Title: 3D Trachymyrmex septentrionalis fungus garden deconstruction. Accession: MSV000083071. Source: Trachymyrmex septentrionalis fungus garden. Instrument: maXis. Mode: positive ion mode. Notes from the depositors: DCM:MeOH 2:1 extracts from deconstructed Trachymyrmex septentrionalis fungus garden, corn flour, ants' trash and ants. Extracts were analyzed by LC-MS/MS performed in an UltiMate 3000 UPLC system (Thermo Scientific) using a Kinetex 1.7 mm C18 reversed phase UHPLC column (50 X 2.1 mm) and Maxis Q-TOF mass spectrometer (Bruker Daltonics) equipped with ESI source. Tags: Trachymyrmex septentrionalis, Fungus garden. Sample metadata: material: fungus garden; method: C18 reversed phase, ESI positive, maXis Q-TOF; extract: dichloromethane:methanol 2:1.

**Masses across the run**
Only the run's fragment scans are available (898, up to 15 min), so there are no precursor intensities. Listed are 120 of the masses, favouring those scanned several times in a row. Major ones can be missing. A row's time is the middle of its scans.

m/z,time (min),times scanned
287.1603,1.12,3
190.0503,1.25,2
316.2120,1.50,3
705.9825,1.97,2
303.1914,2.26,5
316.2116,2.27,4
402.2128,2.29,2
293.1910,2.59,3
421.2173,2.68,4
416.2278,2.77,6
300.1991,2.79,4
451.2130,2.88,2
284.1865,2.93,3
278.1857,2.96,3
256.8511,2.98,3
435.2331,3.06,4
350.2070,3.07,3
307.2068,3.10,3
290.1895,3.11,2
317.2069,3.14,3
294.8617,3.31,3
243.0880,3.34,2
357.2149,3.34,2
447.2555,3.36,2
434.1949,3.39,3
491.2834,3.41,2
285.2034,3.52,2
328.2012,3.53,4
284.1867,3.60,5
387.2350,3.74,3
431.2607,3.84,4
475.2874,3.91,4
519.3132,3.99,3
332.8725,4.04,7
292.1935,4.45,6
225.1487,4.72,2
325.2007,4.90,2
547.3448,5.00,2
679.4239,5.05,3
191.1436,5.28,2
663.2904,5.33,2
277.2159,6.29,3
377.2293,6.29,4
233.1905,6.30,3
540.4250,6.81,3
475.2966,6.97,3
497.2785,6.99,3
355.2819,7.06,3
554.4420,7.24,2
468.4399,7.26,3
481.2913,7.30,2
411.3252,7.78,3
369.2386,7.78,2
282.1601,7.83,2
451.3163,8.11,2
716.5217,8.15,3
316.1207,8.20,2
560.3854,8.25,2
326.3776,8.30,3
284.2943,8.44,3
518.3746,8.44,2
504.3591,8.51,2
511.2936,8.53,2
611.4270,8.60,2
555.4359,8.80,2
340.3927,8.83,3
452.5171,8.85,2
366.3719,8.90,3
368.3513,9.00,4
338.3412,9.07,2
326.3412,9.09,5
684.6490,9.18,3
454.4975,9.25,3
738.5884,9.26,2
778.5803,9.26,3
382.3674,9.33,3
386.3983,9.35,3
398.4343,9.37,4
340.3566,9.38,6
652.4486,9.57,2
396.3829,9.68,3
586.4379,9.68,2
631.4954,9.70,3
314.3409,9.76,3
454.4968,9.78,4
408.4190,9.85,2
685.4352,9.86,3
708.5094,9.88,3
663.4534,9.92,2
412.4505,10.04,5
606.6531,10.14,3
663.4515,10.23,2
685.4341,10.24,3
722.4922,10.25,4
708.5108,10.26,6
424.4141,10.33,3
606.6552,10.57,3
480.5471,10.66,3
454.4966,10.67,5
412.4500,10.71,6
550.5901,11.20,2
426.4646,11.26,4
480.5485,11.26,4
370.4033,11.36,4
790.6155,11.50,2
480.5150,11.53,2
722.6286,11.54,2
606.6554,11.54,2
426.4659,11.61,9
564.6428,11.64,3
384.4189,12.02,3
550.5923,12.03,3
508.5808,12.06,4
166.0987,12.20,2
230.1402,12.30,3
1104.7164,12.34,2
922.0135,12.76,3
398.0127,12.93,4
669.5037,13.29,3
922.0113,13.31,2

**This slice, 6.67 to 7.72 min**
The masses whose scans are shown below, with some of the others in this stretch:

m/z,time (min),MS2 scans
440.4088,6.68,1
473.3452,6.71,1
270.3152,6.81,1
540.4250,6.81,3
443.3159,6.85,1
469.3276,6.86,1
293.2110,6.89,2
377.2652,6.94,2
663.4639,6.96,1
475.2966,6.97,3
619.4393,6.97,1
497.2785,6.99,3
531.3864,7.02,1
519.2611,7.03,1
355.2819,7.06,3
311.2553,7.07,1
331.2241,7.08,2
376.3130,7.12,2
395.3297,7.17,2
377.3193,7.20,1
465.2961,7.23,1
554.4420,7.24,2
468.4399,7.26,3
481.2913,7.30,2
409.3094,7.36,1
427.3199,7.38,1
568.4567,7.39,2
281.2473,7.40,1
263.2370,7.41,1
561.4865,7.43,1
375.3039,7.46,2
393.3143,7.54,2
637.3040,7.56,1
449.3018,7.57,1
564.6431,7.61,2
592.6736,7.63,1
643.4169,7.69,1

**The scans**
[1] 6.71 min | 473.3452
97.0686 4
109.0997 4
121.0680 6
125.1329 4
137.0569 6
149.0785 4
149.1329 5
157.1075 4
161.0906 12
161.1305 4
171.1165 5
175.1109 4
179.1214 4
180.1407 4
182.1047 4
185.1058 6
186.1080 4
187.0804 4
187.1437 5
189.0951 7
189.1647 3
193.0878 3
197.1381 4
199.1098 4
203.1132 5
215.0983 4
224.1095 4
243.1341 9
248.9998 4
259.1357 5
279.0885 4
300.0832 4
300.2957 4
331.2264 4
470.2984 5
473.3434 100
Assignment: By mass alone: 149.1329 C11H17+, 125.1329 C9H17+.

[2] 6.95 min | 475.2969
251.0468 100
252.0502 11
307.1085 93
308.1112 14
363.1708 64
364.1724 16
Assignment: Likely formula C28H43O4P ([M+H]+, ion C28H44O4P+). Confidence 0.90. Likely class: Organic phosphoric acids and derivatives.
Fragment ions:
363.1708 = C20H28O4P+ loss of C8H16
307.1085 = C16H20O4P+ loss of C12H24
251.0468 = C12H12O4P+

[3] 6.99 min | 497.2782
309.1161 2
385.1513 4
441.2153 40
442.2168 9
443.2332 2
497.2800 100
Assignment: Elutes with scan 2, and together they fit one molecule, C28H43O4P, as [M+H]+ there and [M+Na]+ here. Without that clue: [M+H]+ of C24H40N4O5S; best candidate, uncertain: Cc1c(C)c(S(=O)(=O)NC(N)=NCCCC(N)C(=O)OC(C)(C)C)c(C)c2c1OC(C)(C)CC2. A better scan would help confirm this. Confidence 0.53.
Fragment ions:
497.2800 = C24H41N4O5S+ (precursor)
443.2332 = C20H35N4O5S+ loss of C4H6
441.2153 = C20H33N4O5S+ loss of C4H8
309.1161 = C16H21O4S+ loss of C8H20N4O
Chance of each structure for C24H40N4O5S [M+H]+:
Cc1c(C)c(S(=O)(=O)NC(N)=NCCCC(N)C(=O)OC(C)(C)C)c(C)c2c1OC(C)(C)CC2 (0.53)
other (0.47)

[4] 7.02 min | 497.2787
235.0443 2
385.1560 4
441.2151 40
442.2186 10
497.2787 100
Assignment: Elutes with scan 2, and together they fit one molecule, C28H43O4P, as [M+H]+ there and [M+Na]+ here. From this scan alone: [M+H]+ of C24H40N4O5S; best candidate, uncertain: Cc1c(C)c(S(=O)(=O)NC(N)=NCCCC(N)C(=O)OC(C)(C)C)c(C)c2c1OC(C)(C)CC2. A better scan would help confirm this. Confidence 0.54.
Fragment ions:
497.2787 = C24H41N4O5S+ (precursor)
441.2151 = C20H33N4O5S+ loss of C4H8
385.1560 = C16H25N4O5S+ loss of C8H16
235.0443 = C12H11O3S+
Chance of each structure for C24H40N4O5S [M+H]+:
Cc1c(C)c(S(=O)(=O)NC(N)=NCCCC(N)C(=O)OC(C)(C)C)c(C)c2c1OC(C)(C)CC2 (0.54)
other (0.46)

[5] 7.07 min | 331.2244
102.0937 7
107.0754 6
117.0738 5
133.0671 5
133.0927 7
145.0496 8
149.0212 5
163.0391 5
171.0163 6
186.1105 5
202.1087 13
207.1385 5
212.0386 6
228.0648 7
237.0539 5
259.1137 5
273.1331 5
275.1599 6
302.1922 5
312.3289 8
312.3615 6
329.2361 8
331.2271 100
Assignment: Ion formula C19H32NaO3+; adduct and structure open. This ion alone may not settle the call.

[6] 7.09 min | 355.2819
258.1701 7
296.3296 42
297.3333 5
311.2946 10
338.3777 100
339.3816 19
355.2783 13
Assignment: Best ion formula, uncertain: C21H39O4+. A better scan would help confirm this. Some main peaks are unassigned, so the spectrum may be mixed.

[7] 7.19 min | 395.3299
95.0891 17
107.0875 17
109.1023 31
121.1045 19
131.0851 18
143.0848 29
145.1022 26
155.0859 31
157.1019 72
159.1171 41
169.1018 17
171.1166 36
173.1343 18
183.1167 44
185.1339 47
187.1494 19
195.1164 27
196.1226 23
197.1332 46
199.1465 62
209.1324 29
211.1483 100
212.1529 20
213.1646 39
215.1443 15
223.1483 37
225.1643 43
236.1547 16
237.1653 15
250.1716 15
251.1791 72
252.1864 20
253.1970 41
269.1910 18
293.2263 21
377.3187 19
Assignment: Ion formula C28H43O+; adduct and structure open. Confidence 1.00. Likely class: Steroids and steroid derivatives.
Fragment ions:
293.2263 = C22H29+ loss of C6H14O
269.1910 = C19H25O+ loss of C9H18
253.1970 = C19H25+ loss of C9H18O
252.1864 = C19H24+•
251.1791 = C19H23+ loss of C9H20O
250.1716 = C19H22+•
237.1653 = C18H21+ loss of C10H22O
225.1643 = C17H21+ loss of C11H22O
223.1483 = C17H19+ loss of C11H24O
215.1443 = C15H19O+ loss of C13H24
213.1646 = C16H21+ loss of C12H22O
211.1483 = C16H19+ loss of C12H24O
209.1324 = C16H17+ loss of C12H26O
197.1332 = C15H17+ loss of C13H26O
195.1164 = C15H15+
187.1494 = C14H19+
185.1339 = C14H17+
183.1167 = C14H15+
171.1166 = C13H15+
169.1018 = C13H13+
159.1171 = C12H15+
157.1019 = C12H13+
155.0859 = C12H11+
145.1022 = C11H13+
131.0851 = C10H11+
109.1023 = C8H13+

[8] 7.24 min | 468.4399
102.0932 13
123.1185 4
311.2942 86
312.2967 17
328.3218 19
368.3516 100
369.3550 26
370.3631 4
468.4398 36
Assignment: Tentatively CCCCCCCCCCCCCCCCCC(=O)OCCN1C(C)(C)CC(O)CC1(C)C or a related isomer (C29H57NO3, [M+H]+). Confidence 0.63. Likely class: Fatty Acyls.
Fragment ions:
468.4398 = C29H58NO3+ (precursor)
368.3516 = C23H46NO2+ loss of C6H12O
328.3218 = C20H42NO2+ loss of C9H16O
311.2942 = C20H39O2+ loss of C9H19NO

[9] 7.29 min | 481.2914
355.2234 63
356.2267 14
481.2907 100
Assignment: Likely formula C28H42O5 ([M+Na]+, ion C28H42NaO5+). A better scan would help confirm this. Confidence 0.73.
Fragment ions:
481.2907 = C28H42NaO5+ (precursor)
355.2234 = C21H32NaO3+ loss of C7H10O2
Chance of each structure for C28H42O5 [M+Na]+:
Chaxine B, CC(C)C(C)C=CC(C)C1CCC2C(=CC(=O)OC3(C)CCC(O)CC3=O)C(=O)CCC21C (0.29)
other (0.71)

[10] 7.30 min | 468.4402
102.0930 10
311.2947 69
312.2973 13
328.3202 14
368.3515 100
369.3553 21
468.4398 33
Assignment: Tentatively CCCCCCCCCCCCCCCCCC(=O)OCCN1C(C)(C)CC(O)CC1(C)C or a related isomer (C29H57NO3, [M+H]+). Confidence 0.63.
Fragment ions:
468.4398 = C29H58NO3+ (precursor)
368.3515 = C23H46NO2+ loss of C6H12O
328.3202 = C20H42NO2+ loss of C9H16O
311.2947 = C20H39O2+ loss of C9H19NO

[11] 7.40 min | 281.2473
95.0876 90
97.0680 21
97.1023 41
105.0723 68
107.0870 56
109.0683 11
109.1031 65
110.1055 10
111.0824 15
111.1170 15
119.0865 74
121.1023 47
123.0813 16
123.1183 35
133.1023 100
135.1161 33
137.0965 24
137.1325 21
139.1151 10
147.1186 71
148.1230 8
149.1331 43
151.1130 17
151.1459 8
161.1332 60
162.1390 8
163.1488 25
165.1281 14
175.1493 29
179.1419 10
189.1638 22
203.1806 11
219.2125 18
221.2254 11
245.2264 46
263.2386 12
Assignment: Ion formula C18H33O2+; adduct and structure open. Confidence 1.00.
Fragment ions:
263.2386 = C18H31O+ loss of H2O
245.2264 = C18H29+ loss of 2 H2O
219.2125 = C16H27+ loss of C2H6O2
203.1806 = C15H23+
165.1281 = C11H17O+ loss of C7H16O
163.1488 = C12H19+ loss of C6H14O2
151.1130 = C10H15O+ loss of C8H18O
149.1331 = C11H17+ loss of C7H16O2
137.1325 = C10H17+ loss of C8H16O2
137.0965 = C9H13O+ loss of C9H20O
133.1023 = C10H13+
123.1183 = C9H15+ loss of C9H18O2
123.0813 = C8H11O+ loss of C10H22O
121.1023 = C9H13+ loss of C9H20O2
119.0865 = C9H11+
111.1170 = C8H15+ loss of C10H18O2
107.0870 = C8H11+ loss of C10H22O2
97.1023 = C7H13+ loss of C11H20O2

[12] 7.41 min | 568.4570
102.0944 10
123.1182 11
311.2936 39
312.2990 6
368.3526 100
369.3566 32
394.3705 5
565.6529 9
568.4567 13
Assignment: Likely formula C33H61NO6 ([M+H]+, ion C33H62NO6+). Confidence 0.84.
Fragment ions:
568.4567 = C33H62NO6+ (precursor)
394.3705 = C25H48NO2+ loss of C8H14O4
368.3526 = C23H46NO2+
311.2936 = C20H39O2+
123.1182 = C9H15+
Chance of each structure for C33H61NO6 [M+H]+:
CCCCCCCCCCCCCCCCCC(=O)OCCN1C(C)(C)CC(OC(=O)CCC(=O)O)CC1(C)C (in silico) (0.21)
other (0.79)

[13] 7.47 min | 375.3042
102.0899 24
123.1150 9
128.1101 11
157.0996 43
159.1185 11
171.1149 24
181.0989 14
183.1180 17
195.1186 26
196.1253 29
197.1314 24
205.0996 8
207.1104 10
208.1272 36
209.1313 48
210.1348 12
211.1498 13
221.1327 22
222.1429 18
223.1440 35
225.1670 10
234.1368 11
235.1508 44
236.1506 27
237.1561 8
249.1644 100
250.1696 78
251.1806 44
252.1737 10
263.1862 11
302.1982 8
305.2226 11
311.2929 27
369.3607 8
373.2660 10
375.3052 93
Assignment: Best ion formula, uncertain: C28H39+. A better scan would help confirm this.

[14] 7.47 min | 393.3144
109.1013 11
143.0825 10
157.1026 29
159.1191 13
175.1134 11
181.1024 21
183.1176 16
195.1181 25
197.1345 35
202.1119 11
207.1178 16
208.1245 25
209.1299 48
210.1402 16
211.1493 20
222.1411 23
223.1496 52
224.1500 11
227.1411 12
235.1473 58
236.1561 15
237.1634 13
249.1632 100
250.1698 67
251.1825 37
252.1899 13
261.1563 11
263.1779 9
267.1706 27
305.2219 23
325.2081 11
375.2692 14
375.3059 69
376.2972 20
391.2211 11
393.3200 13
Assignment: Best ion formula, uncertain: C28H41O+. Confidence 0.86.
Fragment ions:
393.3200 = C28H41O+ (precursor)
375.3059 = C28H39+ loss of H2O
249.1632 = C19H21+ loss of C9H20O
237.1634 = C18H21+ loss of C10H20O
236.1561 = C18H20+•
223.1496 = C17H19+ loss of C11H22O
222.1411 = C17H18+•
211.1493 = C16H19+ loss of C12H22O
210.1402 = C16H18+•
208.1245 = C16H16+•
207.1178 = C16H15+ loss of C12H26O
197.1345 = C15H17+ loss of C13H24O
195.1181 = C15H15+ loss of C13H26O
183.1176 = C14H15+
181.1024 = C14H13+
175.1134 = C12H15O+
157.1026 = C12H13+
109.1013 = C8H13+

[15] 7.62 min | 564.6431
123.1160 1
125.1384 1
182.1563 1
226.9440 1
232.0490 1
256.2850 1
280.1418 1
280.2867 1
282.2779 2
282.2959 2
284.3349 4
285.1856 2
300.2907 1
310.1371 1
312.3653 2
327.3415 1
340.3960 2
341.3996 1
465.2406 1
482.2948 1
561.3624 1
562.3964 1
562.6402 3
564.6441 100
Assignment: Best ion formula, uncertain: C39H82N+.

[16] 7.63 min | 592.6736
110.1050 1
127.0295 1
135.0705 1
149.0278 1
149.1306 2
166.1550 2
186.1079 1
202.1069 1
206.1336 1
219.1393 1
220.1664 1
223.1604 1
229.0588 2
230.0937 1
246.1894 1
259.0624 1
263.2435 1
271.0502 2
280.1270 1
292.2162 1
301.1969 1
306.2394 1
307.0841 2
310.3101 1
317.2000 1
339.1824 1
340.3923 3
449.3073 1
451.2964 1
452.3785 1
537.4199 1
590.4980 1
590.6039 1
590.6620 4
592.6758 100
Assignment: Ion formula C41H86N+; adduct and structure open. A better scan would help confirm this.

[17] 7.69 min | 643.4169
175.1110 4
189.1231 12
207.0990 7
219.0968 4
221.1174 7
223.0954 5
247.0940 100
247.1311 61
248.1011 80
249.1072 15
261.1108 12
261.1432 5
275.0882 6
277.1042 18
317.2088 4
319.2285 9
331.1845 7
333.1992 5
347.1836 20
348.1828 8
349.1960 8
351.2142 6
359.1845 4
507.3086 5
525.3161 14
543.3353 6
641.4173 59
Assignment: Best ion formula, uncertain: C36H60NaO8+. Confidence 0.51.
Fragment ions:
347.1836 = C18H28NaO5+
319.2285 = C20H31O3+
317.2088 = C18H30NaO3+
277.1042 = C13H18NaO5+
261.1108 = C13H18NaO4+
248.1011 = C12H17NaO4+•
247.1311 = C13H20NaO3+
247.0940 = C12H16NaO4+
223.0954 = C10H16NaO4+
221.1174 = C13H17O3+
207.0990 = C10H16NaO3+
175.1110 = C10H16NaO+

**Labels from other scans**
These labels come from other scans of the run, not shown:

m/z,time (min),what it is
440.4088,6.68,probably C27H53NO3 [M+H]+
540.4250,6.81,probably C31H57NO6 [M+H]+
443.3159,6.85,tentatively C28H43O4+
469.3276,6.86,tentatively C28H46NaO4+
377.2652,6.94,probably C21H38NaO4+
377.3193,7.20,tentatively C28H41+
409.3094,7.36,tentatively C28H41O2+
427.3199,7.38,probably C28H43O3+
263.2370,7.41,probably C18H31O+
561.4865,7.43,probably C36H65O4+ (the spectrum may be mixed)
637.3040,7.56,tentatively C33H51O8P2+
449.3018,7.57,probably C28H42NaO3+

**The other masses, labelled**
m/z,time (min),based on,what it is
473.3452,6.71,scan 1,unknown
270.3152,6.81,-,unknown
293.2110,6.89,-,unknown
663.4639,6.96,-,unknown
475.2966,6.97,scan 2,probably C28H43O4P [M+H]+
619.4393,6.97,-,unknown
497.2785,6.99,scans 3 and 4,"tentatively Cc1c(C)c(S(=O)(=O)NC(N)=NCCCC(N)C(=O)OC(C)(C)C)c(C)c2c1OC(C)(C)CC2, C24H40N4O5S [M+H]+"
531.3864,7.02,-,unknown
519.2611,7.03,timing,probably [M+Na]+ of the molecule that gives 497.2785 (C24H40N4O5S)
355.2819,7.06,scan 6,tentatively C21H39O4+ (the spectrum may be mixed)
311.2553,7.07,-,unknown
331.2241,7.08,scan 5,probably C19H32NaO3+
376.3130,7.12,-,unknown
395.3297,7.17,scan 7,C28H43O+
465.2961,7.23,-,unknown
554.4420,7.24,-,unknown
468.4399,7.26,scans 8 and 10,"tentatively CCCCCCCCCCCCCCCCCC(=O)OCCN1C(C)(C)CC(O)CC1(C)C or an isomer, C29H57NO3 [M+H]+, usually a lab contaminant"
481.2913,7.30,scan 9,probably C28H42O5 [M+Na]+
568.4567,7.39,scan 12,probably C33H61NO6 [M+H]+
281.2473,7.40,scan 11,C18H33O2+
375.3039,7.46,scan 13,tentatively C28H39+
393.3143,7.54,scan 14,tentatively C28H41O+
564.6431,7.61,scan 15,tentatively C39H82N+
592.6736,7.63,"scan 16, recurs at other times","probably C41H86N+ (perhaps background, or a peak's tail)"
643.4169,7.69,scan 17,tentatively C36H60NaO8+

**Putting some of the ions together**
- At 6.99 min, 2 masses probably come from one molecule, tentatively Cc1c(C)c(S(=O)(=O)NC(N)=NCCCC(N)C(=O)OC(C)(C)C)c(C)c2c1OC(C)(C)CC2 (C24H40N4O5S): 497.2785 [M+H]+ and 519.2611 [M+Na]+.